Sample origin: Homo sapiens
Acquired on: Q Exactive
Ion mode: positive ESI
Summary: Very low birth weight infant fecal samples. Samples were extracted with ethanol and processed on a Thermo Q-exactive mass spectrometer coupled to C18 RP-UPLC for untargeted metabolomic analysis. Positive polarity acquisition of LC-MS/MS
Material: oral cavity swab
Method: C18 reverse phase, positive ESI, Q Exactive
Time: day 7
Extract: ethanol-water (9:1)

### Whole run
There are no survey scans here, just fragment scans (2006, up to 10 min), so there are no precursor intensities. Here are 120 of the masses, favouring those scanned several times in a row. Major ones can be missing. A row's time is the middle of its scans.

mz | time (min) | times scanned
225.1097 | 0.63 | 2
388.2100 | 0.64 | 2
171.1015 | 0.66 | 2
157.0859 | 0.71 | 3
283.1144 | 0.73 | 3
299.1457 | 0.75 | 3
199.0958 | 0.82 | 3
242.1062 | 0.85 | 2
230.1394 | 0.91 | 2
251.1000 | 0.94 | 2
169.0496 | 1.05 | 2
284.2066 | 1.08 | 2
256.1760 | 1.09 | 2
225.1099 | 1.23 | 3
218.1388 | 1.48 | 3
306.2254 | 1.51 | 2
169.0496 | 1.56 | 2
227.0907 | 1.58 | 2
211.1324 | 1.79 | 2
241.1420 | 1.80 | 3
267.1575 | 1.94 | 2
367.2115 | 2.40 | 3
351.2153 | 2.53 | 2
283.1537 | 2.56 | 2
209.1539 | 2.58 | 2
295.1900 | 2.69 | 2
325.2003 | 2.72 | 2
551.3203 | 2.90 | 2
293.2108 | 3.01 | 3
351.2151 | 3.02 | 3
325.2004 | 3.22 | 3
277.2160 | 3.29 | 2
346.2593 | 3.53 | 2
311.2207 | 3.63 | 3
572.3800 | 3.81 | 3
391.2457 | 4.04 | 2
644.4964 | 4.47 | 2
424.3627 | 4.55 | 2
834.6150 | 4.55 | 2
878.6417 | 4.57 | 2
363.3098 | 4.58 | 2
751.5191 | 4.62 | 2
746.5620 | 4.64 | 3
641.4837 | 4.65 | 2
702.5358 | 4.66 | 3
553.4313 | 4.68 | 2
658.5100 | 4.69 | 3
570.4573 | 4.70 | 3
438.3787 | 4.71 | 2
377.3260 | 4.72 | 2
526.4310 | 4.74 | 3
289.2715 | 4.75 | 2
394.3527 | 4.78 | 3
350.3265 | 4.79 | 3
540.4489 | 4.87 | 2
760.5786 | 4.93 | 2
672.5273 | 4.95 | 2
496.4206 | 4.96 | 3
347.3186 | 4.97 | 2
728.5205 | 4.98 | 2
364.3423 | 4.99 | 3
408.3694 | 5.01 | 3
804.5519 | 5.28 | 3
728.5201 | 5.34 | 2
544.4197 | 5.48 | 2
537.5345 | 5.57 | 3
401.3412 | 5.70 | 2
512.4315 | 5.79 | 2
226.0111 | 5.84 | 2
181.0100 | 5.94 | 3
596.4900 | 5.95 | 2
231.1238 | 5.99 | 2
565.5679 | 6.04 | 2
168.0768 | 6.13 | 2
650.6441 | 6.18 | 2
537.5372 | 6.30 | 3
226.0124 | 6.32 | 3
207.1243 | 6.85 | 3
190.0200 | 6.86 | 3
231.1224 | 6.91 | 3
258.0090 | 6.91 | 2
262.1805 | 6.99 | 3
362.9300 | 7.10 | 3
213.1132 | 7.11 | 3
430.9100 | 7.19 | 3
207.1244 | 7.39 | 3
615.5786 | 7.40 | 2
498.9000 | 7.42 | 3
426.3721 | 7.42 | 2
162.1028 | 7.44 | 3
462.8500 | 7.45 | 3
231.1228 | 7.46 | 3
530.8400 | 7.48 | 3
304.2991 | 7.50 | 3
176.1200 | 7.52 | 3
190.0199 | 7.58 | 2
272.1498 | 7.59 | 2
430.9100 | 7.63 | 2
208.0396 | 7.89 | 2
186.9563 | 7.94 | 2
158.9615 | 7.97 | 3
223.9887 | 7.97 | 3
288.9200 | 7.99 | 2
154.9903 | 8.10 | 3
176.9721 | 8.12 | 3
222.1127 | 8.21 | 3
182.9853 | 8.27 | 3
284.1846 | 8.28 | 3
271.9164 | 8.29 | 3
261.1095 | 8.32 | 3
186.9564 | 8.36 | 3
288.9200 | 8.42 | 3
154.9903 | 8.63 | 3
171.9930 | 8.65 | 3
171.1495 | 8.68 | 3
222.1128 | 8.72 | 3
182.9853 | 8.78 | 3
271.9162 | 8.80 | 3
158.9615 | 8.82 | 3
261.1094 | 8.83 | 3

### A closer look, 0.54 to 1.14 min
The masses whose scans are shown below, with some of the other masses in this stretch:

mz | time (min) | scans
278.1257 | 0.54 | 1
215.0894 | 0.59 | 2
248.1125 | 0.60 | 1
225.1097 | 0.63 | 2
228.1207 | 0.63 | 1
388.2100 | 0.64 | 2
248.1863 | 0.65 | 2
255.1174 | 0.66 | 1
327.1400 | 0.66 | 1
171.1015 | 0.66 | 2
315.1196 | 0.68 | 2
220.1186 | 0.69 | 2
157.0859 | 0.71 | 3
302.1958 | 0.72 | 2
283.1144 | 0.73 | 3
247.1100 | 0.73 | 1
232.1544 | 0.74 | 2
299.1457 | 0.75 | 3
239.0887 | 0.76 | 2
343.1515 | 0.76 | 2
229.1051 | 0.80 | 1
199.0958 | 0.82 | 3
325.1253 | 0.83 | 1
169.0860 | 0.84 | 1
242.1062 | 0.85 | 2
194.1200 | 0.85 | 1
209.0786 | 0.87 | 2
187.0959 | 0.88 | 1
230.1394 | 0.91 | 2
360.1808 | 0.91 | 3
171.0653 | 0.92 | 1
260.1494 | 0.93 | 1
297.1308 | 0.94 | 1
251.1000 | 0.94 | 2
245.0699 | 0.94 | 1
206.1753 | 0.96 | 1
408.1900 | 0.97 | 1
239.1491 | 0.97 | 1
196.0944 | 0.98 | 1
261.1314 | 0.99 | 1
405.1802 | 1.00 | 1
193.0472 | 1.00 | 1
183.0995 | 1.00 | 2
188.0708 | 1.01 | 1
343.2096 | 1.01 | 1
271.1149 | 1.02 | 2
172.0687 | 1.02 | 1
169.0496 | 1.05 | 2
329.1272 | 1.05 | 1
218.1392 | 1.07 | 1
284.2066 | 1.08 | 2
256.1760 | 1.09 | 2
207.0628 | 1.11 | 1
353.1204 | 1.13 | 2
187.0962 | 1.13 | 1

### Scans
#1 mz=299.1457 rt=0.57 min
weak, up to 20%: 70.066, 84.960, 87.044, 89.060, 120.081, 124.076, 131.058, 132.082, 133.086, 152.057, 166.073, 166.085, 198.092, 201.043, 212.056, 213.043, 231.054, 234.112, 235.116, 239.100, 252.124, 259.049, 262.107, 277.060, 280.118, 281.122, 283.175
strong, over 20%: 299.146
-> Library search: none. No confident formula. By mass alone: 89.060 C4H9O2+, 87.044 C4H7O2+, 70.066 C4H8N+. Commonly read as 89.060 (polyethylene glycol unit), though other structures fit.

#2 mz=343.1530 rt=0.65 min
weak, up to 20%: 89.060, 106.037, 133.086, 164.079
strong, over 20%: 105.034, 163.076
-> Tentatively Di(propylene glycol) dibenzoate, CC(COCC(C)OC(=O)c1ccccc1)OC(=O)c1ccccc1 (C20H22O5, [M+H]+).
Peaks: 163.076 C10H11O2+; 105.034 C7H5O+
Possible structures for C20H22O5 [M+H]+ (probability): Di(propylene glycol) dibenzoate, CC(COCC(C)OC(=O)c1ccccc1)OC(=O)c1ccccc1 (61%); 2-(2-benzoyloxypropoxy)propyl benzoate, CC(COC(=O)c1ccccc1)OCC(C)OC(=O)c1ccccc1 (11%); 3-(3-benzoyloxypropoxy)propyl benzoate, O=C(OCCCOCCCOC(=O)c1ccccc1)c1ccccc1 (10%); 2-(1-benzoyloxypropan-2-yloxy)propyl benzoate, CC(COC(=O)c1ccccc1)OC(C)COC(=O)c1ccccc1 (9%); none of these (9%)

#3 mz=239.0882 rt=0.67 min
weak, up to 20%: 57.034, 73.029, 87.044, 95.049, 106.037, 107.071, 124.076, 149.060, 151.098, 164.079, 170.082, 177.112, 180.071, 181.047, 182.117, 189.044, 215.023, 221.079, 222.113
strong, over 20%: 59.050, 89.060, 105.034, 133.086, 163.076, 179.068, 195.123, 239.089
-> Best ion formula, uncertain: C10H16NaO5+. A better scan would help confirm this.
Peaks: 239.089 C10H16NaO5+ (precursor); 221.079 C10H14NaO4+ (H2O lost); 181.047 C7H10NaO4+ (C3H6O lost); 179.068 C8H12NaO3+ (C2H4O2 lost); 163.076 C10H11O2+; 151.098 C6H15O4+ (C4HNaO lost); 149.060 C9H9O2+; 133.086 C6H13O3+; 107.071 C4H11O3+; 105.034 C7H5O+; 89.060 C4H9O2+; 73.029 C3H5O2+; 59.050 C3H7O+

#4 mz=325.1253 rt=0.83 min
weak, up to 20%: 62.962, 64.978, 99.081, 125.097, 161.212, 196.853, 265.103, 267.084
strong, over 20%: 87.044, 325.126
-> Best ion formula, uncertain: C14H22NaO7+.
Peaks: 325.126 C14H22NaO7+ (precursor); 267.084 C11H16NaO6+ (C3H6O lost); 265.103 C12H18NaO5+ (C2H4O2 lost); 125.097 C8H13O+; 99.081 C6H11O+; 87.044 C4H7O2+
Possible structures for C14H22O7 [M+Na]+ (probability): CC(=O)OC1OC(C2COC(C)(C)O2)C2OC(C)(C)OC12 (27%); CC(=O)OC1OC2COC(C)(C)OC2C2OC(C)(C)OC12 (11%); CC(=O)OC1C(C2COC(C)(C)O2)OC2OC(C)(C)OC21 (9%); CC(=O)OCC1OC2OC(C)(C)OC2C2OC(C)(C)OC12 (8%); CC(=O)OC1COC2OC(C)(C)OC2C2OC(C)(C)OC12 (4%); none of these (41%)

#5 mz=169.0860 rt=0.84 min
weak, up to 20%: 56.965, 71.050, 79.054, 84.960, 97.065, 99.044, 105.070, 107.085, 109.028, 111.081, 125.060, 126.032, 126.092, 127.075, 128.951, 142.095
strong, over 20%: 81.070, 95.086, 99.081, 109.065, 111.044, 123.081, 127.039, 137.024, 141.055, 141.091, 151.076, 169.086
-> C9H13O3+; most likely C9H12O3 as [M+H]+. No structure assigned.
Peaks: 169.086 C9H13O3+ (precursor); 151.076 C9H11O2+ (H2O lost); 141.091 C8H13O2+ (CO lost); 141.055 C7H9O3+ (C2H4 lost); 127.075 C7H11O2+ (C2H2O lost); 127.039 C6H7O3+ (C3H6 lost); 125.060 C7H9O2+ (C2H4O lost); 123.081 C8H11O+ (CH2O2 lost); 111.081 C7H11O+ (C2H2O2 lost); 111.044 C6H7O2+ (C3H6O lost); 109.065 C7H9O+ (C2H4O2 lost); 109.028 C6H5O2+ (C3H8O lost); 107.085 C8H11+ (CH2O3 lost); 105.070 C8H9+ (CH2O2 + H2O lost); 99.081 C6H11O+ (C3H2O2 lost); 99.044 C5H7O2+ (C4H6O lost); 97.065 C6H9O+ (C3H4O2 lost); 95.086 C7H11+ (C2H2O3 lost); 81.070 C6H9+ (C3H4O3 lost); 79.054 C6H7+ (C3H6O3 lost); 71.050 C4H7O+ (C5H6O2 lost)
Possible structures for C9H12O3 [M+H]+ (probability): Epoxyoxophorone, CC1(C)CC(=O)C2OC2(C)C1=O (5%); 8-oxaspiro[4.5]decane-7,9-dione, O=C1CC2(CCCC2)CC(=O)O1 (5%); none of these (90%)

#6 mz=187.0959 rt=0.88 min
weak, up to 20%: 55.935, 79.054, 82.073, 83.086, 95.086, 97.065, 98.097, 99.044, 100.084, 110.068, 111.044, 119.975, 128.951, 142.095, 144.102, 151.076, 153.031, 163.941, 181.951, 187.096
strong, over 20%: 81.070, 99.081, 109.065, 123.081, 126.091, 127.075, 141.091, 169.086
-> C9H15O4+; most likely C9H14O4 as [M+H]+. No structure assigned. A better scan would help confirm this.
Peaks: 187.096 C9H15O4+ (precursor); 169.086 C9H13O3+ (H2O lost); 151.076 C9H11O2+ (2 H2O lost); 141.091 C8H13O2+ (CH2O2 lost); 127.075 C7H11O2+ (C2H4O2 lost); 123.081 C8H11O+ (CH2O2 + H2O lost); 111.044 C6H7O2+ (C3H8O2 lost); 109.065 C7H9O+ (C2H6O3 lost); 99.081 C6H11O+ (C3H4O3 lost); 99.044 C5H7O2+ (C4H8O2 lost); 97.065 C6H9O+ (C3H6O3 lost); 95.086 C7H11+ (C2H4O4 lost); 83.086 C6H11+; 81.070 C6H9+; 79.054 C6H7+

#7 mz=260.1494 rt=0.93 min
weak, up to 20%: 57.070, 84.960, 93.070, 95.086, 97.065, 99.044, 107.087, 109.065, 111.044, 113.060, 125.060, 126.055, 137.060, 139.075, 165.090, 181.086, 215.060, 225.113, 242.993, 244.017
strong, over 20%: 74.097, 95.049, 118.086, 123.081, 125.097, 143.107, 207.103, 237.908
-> Best ion formula, uncertain: C12H22NO5+.
Peaks: 225.113 C12H17O4+ (H2O + NH3 lost); 207.103 C12H15O3+ (2 H2O + NH3 lost); 181.086 C10H13O3+; 143.107 C8H15O2+; 139.075 C8H11O2+; 137.060 C8H9O2+; 126.055 C6H8NO2+; 125.097 C8H13O+; 125.060 C7H9O2+; 123.081 C8H11O+; 118.086 C5H12NO2+; 113.060 C6H9O2+; 111.044 C6H7O2+; 109.065 C7H9O+; 107.087 C8H11+; 99.044 C5H7O2+; 97.065 C6H9O+; 95.086 C7H11+; 95.049 C6H7O+; 93.070 C7H9+; 74.097 C4H12N+; 57.070 C4H9+

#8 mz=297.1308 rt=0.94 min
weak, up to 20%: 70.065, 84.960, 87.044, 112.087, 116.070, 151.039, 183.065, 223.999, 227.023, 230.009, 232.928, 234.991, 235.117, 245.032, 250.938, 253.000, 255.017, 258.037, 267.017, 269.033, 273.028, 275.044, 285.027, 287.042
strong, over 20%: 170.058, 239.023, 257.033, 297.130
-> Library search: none. No confident formula. By mass alone: 116.070 C5H10NO2+, 87.044 C4H7O2+, 70.065 C4H8N+. Commonly read as 70.065 (proline immonium), though other structures fit.

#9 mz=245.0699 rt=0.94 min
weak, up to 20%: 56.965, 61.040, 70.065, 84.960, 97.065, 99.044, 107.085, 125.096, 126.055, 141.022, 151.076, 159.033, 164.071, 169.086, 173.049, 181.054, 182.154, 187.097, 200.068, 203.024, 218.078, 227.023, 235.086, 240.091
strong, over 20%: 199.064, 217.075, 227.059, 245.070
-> Likely metal adduct ion.

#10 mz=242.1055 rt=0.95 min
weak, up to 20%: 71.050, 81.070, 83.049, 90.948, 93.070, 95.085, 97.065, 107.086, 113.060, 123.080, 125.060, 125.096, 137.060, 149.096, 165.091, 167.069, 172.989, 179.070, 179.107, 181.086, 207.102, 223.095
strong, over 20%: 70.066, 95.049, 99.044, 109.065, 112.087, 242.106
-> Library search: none. No confident formula. By mass alone: 107.086 C8H11+, 95.085 C7H11+, 93.070 C7H9+, 81.070 C6H9+, 71.050 C4H7O+, 70.066 C4H8N+. Commonly read as 70.066 (proline immonium), though other structures fit.

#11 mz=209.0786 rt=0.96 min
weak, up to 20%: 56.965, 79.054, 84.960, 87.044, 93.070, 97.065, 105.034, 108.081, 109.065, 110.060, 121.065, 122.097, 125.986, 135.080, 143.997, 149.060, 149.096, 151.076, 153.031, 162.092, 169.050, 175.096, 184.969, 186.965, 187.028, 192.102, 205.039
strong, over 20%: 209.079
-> Appears at about the same time as scan 6, and the two masses fit one molecule, C9H14O4, as [M+H]+ there and [M+Na]+ here. The ion is then C9H14NaO4+.

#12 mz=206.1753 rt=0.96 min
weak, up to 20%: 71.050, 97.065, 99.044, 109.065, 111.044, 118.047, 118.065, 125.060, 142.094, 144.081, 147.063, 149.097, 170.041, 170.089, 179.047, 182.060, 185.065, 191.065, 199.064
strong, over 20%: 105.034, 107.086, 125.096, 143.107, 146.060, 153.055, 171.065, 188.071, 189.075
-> Ion formula C10H24NO3+; adduct and structure open. A better scan would help confirm this. Much of the strong signal is not assigned to this ion.

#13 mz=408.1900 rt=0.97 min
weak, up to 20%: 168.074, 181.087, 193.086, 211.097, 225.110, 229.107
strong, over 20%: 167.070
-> [M+NH4]+ of C17H26O10; a weak lead is COc1cc(CC(O)CO)cc(OC)c1OC1OC(CO)C(O)C(O)C1O or something close to it.
Peaks: 229.107 C11H17O5+; 211.097 C11H15O4+; 193.086 C11H13O3+; 167.070 C9H11O3+

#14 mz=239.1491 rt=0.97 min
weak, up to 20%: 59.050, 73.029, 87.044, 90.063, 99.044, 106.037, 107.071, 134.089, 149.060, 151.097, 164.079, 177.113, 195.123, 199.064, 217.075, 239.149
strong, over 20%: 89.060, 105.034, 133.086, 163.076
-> [M+H]+ of C10H22O6; probably pentaethylene glycol, OCCOCCOCCOCCOCCO or a near isomer.
Peaks: 239.149 C10H23O6+ (precursor); 195.123 C8H19O5+ (C2H4O lost); 177.113 C8H17O4+ (C2H6O2 lost); 133.086 C6H13O3+; 105.034 C7H5O+; 89.060 C4H9O2+; 59.050 C3H7O+
Possible structures for C10H22O6 [M+H]+ (probability): pentaethylene glycol, OCCOCCOCCOCCOCCO (45%); none of these (55%)

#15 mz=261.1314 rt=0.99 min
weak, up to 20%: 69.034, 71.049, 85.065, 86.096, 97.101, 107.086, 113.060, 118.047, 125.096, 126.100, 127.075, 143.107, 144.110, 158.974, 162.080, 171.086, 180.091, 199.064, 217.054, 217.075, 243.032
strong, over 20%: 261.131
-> Elutes with scan 14, and together they fit one molecule, C10H22O6, as [M+H]+ there and [M+Na]+ here. Without that clue: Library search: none. No confident formula. By mass alone: 107.086 C8H11+, 97.101 C7H13+, 86.096 C5H12N+, 69.034 C4H5O+.

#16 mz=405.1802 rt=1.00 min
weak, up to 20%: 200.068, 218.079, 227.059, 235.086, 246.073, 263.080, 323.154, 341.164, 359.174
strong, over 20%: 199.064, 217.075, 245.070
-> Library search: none. Formula candidates: C16H29N4O6S+, score 0.20.

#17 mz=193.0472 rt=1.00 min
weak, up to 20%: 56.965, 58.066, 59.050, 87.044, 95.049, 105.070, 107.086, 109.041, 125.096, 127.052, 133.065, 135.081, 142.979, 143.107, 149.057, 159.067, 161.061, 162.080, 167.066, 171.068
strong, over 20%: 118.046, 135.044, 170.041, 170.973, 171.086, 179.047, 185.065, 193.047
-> Ion formula C8H10NaO4+; adduct and structure open. Another ion of the same compound would help confirm this. Much of the strong signal is not assigned to this ion.

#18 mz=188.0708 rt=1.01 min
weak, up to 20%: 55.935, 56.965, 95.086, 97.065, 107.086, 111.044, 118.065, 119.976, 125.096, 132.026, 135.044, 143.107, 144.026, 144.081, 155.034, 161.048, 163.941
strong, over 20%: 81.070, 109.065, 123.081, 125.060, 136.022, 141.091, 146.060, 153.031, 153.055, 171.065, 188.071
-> Best ion formula, uncertain: C11H10NO2+.

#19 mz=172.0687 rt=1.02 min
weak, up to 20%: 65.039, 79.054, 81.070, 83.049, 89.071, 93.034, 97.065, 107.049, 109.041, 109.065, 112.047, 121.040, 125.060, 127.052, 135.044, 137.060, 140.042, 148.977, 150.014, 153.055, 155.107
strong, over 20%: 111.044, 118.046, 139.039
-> C8H11O4+; most likely C8H10O4 as [M+H]+. No structure assigned. The selected precursor is its M+1 isotope peak.

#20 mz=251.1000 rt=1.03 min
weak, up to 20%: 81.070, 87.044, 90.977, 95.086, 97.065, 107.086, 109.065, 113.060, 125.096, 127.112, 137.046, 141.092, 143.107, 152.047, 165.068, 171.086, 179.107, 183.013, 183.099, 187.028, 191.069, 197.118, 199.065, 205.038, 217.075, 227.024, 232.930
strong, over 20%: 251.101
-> C10H16N2NaO4+; most likely C10H16N2O4 as [M+Na]+. No structure assigned. Likely class: Carboxylic acids and derivatives. Another ion of the same compound would help confirm this.
Peaks: 251.101 C10H16N2NaO4+ (precursor); 183.099 C8H16NaO3+ (C2N2O lost); 143.107 C8H15O2+; 141.092 C8H13O2+; 137.046 C7H7NO2+•; 127.112 C8H15O+; 125.096 C8H13O+; 113.060 C6H9O2+; 109.065 C7H9O+; 107.086 C8H11+; 97.065 C6H9O+; 95.086 C7H11+; 87.044 C4H7O2+; 81.070 C6H9+

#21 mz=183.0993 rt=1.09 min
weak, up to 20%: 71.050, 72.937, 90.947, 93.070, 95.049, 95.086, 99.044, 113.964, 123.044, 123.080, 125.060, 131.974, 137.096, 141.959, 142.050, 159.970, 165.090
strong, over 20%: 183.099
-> Best ion formula, uncertain: C6H11N6O+. A better scan would help confirm this.

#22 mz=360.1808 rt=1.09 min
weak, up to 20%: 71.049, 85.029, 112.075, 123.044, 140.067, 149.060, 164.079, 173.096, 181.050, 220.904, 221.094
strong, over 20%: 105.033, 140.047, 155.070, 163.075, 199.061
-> Best ion formula, uncertain: C20H26NO5+.
Peaks: 199.061 C9H11O5+; 181.050 C9H9O4+; 163.075 C10H11O2+; 155.070 C8H11O3+; 149.060 C9H9O2+; 140.047 C7H8O3+•; 123.044 C7H7O2+; 105.033 C7H5O+; 85.029 C4H5O2+
Possible structures for C20H22O5 [M+NH4]+ (probability): Di(propylene glycol) dibenzoate, CC(COCC(C)OC(=O)c1ccccc1)OC(=O)c1ccccc1 (31%); 2-(2-benzoyloxypropoxy)propyl benzoate, CC(COC(=O)c1ccccc1)OCC(C)OC(=O)c1ccccc1 (10%); 3-(3-benzoyloxypropoxy)propyl benzoate, O=C(OCCCOCCCOC(=O)c1ccccc1)c1ccccc1 (9%); 2-(1-benzoyloxypropan-2-yloxy)propyl benzoate, CC(COC(=O)c1ccccc1)OC(C)COC(=O)c1ccccc1 (4%); none of these (46%)

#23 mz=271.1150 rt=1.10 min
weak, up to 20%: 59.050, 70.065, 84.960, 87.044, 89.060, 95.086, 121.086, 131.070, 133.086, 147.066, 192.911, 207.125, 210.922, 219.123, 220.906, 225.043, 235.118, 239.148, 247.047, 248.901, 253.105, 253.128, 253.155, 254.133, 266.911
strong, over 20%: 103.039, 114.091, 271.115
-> C11H20NaO6+; most likely C11H20O6 as [M+Na]+. No structure assigned. A better scan would help confirm this.
Peaks: 271.115 C11H20NaO6+ (precursor); 253.105 C11H18NaO5+ (H2O lost); 235.118 C10H19O6+ (CHNa lost); 219.123 C10H19O5+ (CHNaO lost); 147.066 C6H11O4+; 133.086 C6H13O3+; 131.070 C6H11O3+; 103.039 C4H7O3+; 95.086 C7H11+; 89.060 C4H9O2+; 87.044 C4H7O2+; 59.050 C3H7O+

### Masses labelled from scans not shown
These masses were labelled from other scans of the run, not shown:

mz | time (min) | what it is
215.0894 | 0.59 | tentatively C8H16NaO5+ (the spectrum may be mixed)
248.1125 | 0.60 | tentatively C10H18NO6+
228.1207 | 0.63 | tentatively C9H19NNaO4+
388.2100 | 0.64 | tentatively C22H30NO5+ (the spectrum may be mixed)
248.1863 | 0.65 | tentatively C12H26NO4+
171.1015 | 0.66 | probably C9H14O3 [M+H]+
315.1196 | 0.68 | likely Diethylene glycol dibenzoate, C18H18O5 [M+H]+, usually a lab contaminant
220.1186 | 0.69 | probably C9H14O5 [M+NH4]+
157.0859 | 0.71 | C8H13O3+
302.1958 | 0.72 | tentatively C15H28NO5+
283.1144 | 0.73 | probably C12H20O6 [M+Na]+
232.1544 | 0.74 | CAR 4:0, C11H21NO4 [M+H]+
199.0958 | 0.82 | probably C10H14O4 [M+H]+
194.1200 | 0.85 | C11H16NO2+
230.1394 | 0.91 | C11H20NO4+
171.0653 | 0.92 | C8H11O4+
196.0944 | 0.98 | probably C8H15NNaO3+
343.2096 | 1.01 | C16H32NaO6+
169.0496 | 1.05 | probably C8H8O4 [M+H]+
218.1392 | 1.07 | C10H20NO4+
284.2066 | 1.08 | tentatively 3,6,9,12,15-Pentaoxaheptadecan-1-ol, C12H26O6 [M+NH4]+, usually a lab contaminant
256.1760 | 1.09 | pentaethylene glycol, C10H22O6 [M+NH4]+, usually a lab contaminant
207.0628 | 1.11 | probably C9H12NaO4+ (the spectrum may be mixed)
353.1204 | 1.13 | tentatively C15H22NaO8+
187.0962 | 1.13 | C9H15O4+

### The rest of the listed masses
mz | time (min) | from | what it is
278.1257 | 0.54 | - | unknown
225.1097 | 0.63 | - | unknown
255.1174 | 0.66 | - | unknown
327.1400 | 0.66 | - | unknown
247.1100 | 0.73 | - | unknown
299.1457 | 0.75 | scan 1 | unknown
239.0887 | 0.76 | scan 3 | tentatively C10H16NaO5+
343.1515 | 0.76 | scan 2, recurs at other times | tentatively Di(propylene glycol) dibenzoate, C20H22O5 [M+H]+, usually a lab contaminant (perhaps background, or a peak's tail)
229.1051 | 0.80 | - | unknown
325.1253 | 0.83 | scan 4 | tentatively C14H22NaO7+
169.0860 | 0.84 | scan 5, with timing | probably [M+H-H2O]+ of the molecule that gives 187.0959 (C9H14O4)
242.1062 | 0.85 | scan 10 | unknown
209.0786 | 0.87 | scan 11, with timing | probably [M+Na]+ of the molecule that gives 187.0959 (C9H14O4)
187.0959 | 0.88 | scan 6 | probably C9H14O4 [M+H]+
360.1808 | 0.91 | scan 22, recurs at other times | tentatively C20H26NO5+ (perhaps background, or a peak's tail)
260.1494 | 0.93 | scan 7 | tentatively C12H22NO5+
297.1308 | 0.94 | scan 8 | unknown
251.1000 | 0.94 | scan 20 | probably C10H16N2O4 [M+Na]+
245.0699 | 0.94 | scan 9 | probably a metal adduct ion
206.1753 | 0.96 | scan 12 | probably C10H24NO3+ (the spectrum may be mixed)
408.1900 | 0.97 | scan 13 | tentatively COc1cc(CC(O)CO)cc(OC)c1OC1OC(CO)C(O)C(O)C1O or an isomer, C17H26O10 [M+NH4]+
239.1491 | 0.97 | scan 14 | likely pentaethylene glycol or an isomer, C10H22O6 [M+H]+, usually a lab contaminant
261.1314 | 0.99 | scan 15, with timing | probably [M+Na]+ of the molecule that gives 239.1491 (likely pentaethylene glycol or an isomer), usually a lab contaminant
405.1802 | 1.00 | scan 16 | unknown
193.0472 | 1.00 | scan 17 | probably C8H10NaO4+ (the spectrum may be mixed)
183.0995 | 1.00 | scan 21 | tentatively C6H11N6O+
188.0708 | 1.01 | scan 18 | tentatively C11H10NO2+
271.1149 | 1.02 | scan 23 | probably C11H20O6 [M+Na]+
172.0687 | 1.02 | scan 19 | perhaps an isotope peak of C8H11O4+
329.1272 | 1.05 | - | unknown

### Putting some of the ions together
- At 0.88 min, 3 masses probably come from one molecule, C9H14O4: 187.0959 [M+H]+, 209.0786 [M+Na]+ and 169.0860 [M+H-H2O]+.
- At 0.97 min, 2 masses probably come from one molecule, likely pentaethylene glycol or an isomer (C10H22O6), usually a lab contaminant: 239.1491 [M+H]+ and 261.1314 [M+Na]+.